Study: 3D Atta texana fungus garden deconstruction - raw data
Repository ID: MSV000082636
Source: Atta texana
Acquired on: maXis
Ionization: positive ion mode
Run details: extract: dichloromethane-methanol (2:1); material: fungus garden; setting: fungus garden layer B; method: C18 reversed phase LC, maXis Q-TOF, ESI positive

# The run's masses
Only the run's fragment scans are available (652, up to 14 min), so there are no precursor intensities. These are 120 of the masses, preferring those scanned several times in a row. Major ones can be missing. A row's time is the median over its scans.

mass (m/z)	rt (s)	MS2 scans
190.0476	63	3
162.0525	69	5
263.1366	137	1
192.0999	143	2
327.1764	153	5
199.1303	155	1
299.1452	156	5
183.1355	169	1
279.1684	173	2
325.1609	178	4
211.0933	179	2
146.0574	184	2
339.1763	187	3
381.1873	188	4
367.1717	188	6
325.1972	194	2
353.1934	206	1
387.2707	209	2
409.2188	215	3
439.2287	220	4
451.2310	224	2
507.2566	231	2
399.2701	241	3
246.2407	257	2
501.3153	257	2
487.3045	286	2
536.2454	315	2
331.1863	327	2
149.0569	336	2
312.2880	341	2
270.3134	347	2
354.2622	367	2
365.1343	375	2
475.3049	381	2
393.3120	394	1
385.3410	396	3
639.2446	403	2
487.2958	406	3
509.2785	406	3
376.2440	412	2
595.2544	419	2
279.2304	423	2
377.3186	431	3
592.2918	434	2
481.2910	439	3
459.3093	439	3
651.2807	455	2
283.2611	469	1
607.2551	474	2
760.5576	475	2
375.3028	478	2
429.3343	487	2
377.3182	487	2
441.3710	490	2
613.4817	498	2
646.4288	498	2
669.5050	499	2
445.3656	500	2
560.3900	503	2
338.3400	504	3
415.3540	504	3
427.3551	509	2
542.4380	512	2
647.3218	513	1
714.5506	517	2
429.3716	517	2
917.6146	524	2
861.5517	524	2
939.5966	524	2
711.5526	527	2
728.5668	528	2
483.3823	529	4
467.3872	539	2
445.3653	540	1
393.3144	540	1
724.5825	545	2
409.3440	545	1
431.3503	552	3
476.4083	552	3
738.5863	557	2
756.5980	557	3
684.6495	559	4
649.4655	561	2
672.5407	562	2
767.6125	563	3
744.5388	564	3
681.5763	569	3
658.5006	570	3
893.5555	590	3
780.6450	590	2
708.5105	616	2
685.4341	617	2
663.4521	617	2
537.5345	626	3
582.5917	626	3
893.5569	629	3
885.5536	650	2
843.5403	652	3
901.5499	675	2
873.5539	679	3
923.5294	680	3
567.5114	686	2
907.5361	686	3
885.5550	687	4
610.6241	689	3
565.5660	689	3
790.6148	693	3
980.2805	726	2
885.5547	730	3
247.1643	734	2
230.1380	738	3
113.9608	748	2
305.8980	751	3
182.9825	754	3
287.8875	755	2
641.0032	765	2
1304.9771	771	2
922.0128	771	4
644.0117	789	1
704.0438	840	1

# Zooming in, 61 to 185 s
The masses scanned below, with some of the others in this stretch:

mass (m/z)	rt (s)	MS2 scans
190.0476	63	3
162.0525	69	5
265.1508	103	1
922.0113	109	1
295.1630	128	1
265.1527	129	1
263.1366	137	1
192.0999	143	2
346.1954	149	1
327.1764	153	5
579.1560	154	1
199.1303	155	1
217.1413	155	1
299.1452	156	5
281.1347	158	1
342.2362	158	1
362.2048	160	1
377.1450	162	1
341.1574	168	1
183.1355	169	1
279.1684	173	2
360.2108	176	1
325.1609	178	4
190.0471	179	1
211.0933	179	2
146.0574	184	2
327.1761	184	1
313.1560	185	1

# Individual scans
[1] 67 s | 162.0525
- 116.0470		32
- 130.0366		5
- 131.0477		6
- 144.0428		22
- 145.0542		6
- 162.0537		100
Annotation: C7H9NNaO2+; most likely C7H9NO2 as [M+Na]+. No structure assigned.
Possible structures for C7H9NO2 [M+Na]+ (probability):
  0.17 Ethyl 1H-pyrrole-2-carboxylate, CCOC(=O)c1ccc[nH]1
  0.83 other
Peak assignments:
  116.0470 C6H7NNa+ loss of CH2O2
  144.0428 C7H7NNaO+ loss of H2O
  162.0537 C7H9NNaO2+ precursor

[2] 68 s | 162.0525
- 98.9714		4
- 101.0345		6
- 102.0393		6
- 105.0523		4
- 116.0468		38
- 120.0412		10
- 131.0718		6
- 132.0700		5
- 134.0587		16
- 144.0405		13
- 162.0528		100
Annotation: The ion is C7H9NNaO2+. This scan alone may not settle the call.

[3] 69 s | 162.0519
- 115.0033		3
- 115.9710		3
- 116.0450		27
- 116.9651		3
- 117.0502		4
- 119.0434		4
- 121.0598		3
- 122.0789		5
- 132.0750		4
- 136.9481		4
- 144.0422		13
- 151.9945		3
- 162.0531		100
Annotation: The ion is C7H9NNaO2+. This scan alone may not settle the call.

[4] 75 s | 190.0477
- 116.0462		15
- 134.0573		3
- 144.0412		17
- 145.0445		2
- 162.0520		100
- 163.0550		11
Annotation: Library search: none. Formula: undetermined. Precursor loses CO to 162.0520, CH2O2 to 144.0412.

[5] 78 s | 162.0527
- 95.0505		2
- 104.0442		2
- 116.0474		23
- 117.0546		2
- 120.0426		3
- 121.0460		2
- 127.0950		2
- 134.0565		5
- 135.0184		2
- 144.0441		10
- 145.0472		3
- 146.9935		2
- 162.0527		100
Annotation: C7H9NNaO2+; most likely C7H9NO2 as [M+Na]+. No structure assigned. This scan alone may not settle the call.
Possible structures for C7H9NO2 [M+Na]+ (probability):
  0.08 anilinomethanediol, OC(O)Nc1ccccc1
  0.03 2-pyridin-2-ylethane-1,1-diol, OC(O)Cc1ccccn1
  0.89 other
Peak assignments:
  116.0474 C6H7NNa+ loss of CH2O2
  120.0426 C5H7NNaO+ loss of C2H2O
  162.0527 C7H9NNaO2+ precursor

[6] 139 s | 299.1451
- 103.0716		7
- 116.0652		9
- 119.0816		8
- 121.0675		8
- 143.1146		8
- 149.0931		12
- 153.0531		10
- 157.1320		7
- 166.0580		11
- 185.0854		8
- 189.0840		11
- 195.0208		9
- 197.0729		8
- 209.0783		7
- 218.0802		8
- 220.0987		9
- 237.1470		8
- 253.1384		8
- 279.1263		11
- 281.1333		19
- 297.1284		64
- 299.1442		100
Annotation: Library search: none. Ranked ion formulas (unconfirmed): C10H23N2O8+, score 0.21. Precursor loses C6H12O6 to 119.0816. Fragments with one fitting formula: 119.0816 C4H11N2O2+.

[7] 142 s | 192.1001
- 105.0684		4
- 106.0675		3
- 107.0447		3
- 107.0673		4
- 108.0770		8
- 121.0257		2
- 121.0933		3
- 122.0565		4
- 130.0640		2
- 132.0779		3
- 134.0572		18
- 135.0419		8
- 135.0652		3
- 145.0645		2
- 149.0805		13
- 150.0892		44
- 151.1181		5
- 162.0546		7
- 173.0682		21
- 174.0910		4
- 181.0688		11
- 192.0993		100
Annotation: Tentative composition C9H15NNaO2+. This scan alone may not settle the call.
Peak assignments:
  121.0257 C5H6NaO2+ loss of C4H9N
  122.0565 C5H9NNaO+ loss of C4H6O
  132.0779 C7H11NNa+ loss of C2H4O2
  134.0572 C6H9NNaO+ loss of C3H6O
  135.0419 C6H8NaO2+ loss of C3H7N
  150.0892 C7H13NNaO+ loss of C2H2O
  192.0993 C9H15NNaO2+ precursor

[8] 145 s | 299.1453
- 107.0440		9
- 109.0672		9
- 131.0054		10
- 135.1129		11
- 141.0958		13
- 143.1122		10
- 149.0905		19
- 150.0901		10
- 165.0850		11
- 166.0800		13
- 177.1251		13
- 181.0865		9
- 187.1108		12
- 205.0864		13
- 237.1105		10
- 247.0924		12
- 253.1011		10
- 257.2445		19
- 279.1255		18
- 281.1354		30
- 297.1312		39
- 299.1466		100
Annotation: Tentative composition C13H24NaO6+. This scan alone may not settle the call.

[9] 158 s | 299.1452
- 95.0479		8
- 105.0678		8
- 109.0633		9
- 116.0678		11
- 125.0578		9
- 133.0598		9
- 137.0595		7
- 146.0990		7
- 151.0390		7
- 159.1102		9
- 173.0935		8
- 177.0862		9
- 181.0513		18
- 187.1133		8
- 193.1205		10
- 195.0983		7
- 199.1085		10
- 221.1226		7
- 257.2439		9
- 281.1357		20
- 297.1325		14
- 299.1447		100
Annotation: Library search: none. Formula: undetermined. Precursor loses H2O to 281.1357.

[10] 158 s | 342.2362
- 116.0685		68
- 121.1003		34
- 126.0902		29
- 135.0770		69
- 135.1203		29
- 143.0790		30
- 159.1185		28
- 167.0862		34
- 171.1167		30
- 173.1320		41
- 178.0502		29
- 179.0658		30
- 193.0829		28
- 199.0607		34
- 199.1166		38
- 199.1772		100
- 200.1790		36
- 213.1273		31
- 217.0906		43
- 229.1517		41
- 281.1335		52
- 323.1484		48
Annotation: The ion is C17H32N3O4+. This scan alone may not settle the call.

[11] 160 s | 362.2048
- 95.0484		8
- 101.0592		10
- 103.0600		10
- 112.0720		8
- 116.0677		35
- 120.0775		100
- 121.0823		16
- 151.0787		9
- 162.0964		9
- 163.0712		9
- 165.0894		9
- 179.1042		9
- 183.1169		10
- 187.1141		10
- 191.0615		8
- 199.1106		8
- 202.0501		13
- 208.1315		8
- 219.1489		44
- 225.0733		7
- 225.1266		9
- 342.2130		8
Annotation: C19H28N3O4+; most likely C19H27N3O4 as [M+H]+. No structure assigned. This scan alone may not settle the call.
Possible structures for C19H27N3O4 [M+H]+ (probability):
  0.16 Phe-Val-Pro, CC(C)C(NC(=O)C(N)Cc1ccccc1)C(=O)N1CCCC1C(=O)O
  0.11 Val-Phe-Pro, CC(C)C(N)C(=O)NC(Cc1ccccc1)C(=O)N1CCCC1C(=O)O
  0.73 other
Peak assignments:
  95.0484 C6H7O+
  101.0592 C5H9O2+
  120.0775 C3H10N3O2+
  163.0712 C5H11N2O4+ loss of C14H17N
  183.1169 C14H15+ loss of C5H13N3O4
  199.1106 C14H15O+ loss of C5H13N3O3
  202.0501 C11H8NO3+ loss of C8H20N2O
  219.1489 C13H19N2O+ loss of C6H9NO3
  225.1266 C16H17O+ loss of C3H11N3O3

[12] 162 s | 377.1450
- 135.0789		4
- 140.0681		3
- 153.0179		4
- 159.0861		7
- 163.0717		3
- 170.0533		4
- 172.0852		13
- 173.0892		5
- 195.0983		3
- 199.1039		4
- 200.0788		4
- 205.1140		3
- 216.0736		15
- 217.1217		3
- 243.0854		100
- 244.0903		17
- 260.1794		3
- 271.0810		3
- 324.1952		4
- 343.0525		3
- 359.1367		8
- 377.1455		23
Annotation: [M+H]+ of C17H20N4O6, probably Riboflavin, Cc1cc2nc3c(=O)[nH]c(=O)nc-3n(CC(O)C(O)C(O)CO)c2cc1C.
Possible structures for C17H20N4O6 [M+H]+ (probability):
  0.89 Riboflavin, Cc1cc2nc3c(=O)[nH]c(=O)nc-3n(CC(O)C(O)C(O)CO)c2cc1C
  0.11 other
Peak assignments:
  216.0736 C8H12N2O5+•
  243.0854 C11H15O6+ loss of C6H6N4
  377.1455 C17H21N4O6+ precursor

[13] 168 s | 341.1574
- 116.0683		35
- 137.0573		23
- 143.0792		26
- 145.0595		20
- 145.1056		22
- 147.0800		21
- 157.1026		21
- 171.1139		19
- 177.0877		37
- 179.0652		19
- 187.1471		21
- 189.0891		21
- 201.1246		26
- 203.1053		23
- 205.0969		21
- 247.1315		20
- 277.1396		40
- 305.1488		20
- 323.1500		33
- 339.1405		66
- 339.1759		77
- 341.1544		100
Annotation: Tentative composition C15H26NaO7+. This ion alone may not settle the call.

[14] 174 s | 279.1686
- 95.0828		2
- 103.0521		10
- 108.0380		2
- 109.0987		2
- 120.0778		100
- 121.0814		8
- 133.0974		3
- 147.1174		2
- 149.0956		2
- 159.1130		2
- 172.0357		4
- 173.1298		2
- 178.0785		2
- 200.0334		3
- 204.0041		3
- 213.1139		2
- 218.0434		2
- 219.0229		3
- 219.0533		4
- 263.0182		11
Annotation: Tentatively H-Phe-Leu-OH, CC(C)CC(NC(=O)C(N)Cc1ccccc1)C(=O)O or a related isomer (C15H22N2O3, [M+H]+). This scan alone may not settle the call.

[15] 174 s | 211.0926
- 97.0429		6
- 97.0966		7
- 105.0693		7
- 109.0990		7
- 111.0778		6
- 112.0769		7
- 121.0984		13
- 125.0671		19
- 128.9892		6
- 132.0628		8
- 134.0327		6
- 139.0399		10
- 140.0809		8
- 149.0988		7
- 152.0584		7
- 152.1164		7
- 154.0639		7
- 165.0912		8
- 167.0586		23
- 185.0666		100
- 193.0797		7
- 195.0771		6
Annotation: Tentative composition C9H16NaO4+. This scan alone may not settle the call. Much of the strong signal is not assigned to this ion.

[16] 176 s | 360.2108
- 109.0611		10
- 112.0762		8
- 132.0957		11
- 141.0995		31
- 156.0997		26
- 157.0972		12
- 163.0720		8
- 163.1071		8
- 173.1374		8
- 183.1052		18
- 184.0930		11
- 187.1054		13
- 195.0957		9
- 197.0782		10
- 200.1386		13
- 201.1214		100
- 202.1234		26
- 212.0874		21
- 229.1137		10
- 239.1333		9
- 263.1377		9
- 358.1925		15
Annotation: Tentative composition C16H30N3O6+. This scan alone may not settle the call.

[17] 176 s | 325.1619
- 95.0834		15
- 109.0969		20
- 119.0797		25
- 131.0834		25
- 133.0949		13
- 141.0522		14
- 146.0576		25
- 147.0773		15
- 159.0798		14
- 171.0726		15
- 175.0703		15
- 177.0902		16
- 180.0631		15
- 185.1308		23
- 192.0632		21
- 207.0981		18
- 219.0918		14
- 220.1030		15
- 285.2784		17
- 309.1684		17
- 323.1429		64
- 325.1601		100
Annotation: Tentative composition C15H26NaO6+. This scan alone may not settle the call.

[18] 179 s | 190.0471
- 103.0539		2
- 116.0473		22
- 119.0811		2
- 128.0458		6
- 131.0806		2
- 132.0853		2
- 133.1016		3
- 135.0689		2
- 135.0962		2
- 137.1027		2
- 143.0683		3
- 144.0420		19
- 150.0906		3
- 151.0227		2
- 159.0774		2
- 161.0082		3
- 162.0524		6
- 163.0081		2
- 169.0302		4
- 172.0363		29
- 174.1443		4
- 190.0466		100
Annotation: Tentative composition C8H9NNaO3+. This scan alone may not settle the call.
Possible structures for C8H9NO3 [M+Na]+ (probability):
  0.34 Glycin, O=C(O)CNc1ccc(O)cc1
  0.66 other
Peak assignments:
  103.0539 C8H7+ loss of H2NNaO3
  116.0473 C6H7NNa+ loss of C2H2O3
  144.0420 C7H7NNaO+ loss of CH2O2
  162.0524 C7H9NNaO2+ loss of CO
  172.0363 C8H7NNaO2+ loss of H2O
  190.0466 C8H9NNaO3+ precursor

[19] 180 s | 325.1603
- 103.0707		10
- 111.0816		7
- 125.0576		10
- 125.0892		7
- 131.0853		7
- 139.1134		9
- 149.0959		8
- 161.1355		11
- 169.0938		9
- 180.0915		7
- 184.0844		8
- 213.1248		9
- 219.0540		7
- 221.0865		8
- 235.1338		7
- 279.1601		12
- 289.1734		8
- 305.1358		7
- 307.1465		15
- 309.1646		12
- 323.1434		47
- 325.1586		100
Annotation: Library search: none. Formula: undetermined. Fragments with one fitting formula: 149.0959 C10H13O+, 131.0853 C10H11+.

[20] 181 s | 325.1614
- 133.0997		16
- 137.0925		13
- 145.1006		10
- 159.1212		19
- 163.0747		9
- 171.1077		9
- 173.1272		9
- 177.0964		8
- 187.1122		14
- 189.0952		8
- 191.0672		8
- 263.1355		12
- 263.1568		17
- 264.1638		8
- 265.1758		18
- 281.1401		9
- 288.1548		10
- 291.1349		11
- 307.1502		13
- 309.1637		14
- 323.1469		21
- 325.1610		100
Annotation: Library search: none. Formula: undetermined. Precursor loses H2O to 307.1502. Fragments with one fitting formula: 145.1006 C11H13+.

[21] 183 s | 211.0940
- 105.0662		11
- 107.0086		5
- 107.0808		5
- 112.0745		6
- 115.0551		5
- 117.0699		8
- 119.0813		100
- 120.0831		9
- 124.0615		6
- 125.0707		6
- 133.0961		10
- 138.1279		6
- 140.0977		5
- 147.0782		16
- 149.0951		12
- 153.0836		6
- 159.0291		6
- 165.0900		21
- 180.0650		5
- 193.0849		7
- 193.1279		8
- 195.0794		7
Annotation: Tentative composition C9H16NaO4+. This scan alone may not settle the call. Much of the strong signal is not assigned to this ion.

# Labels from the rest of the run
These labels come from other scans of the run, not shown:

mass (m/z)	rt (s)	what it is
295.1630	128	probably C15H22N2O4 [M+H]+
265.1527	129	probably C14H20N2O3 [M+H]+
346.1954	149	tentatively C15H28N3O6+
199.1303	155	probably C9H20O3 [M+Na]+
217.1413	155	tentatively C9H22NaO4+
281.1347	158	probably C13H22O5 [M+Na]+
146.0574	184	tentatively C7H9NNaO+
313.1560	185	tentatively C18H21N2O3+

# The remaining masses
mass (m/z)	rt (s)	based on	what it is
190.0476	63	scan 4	no label
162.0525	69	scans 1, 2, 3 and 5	probably C7H9NO2 [M+Na]+
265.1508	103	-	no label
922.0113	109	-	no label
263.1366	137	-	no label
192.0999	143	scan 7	tentatively C9H15NNaO2+
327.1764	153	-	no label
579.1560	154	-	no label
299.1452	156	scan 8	tentatively C13H24NaO6+
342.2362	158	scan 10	probably C17H32N3O4+
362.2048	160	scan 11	probably C19H27N3O4 [M+H]+
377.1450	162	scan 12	likely Riboflavin, C17H20N4O6 [M+H]+
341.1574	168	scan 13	tentatively C15H26NaO7+
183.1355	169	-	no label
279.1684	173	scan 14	tentatively H-Phe-Leu-OH or an isomer, C15H22N2O3 [M+H]+
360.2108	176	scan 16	tentatively C16H30N3O6+
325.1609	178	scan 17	tentatively C15H26NaO6+
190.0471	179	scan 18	tentatively C8H9NNaO3+
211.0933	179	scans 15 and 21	tentatively C9H16NaO4+ (the spectrum may be mixed)
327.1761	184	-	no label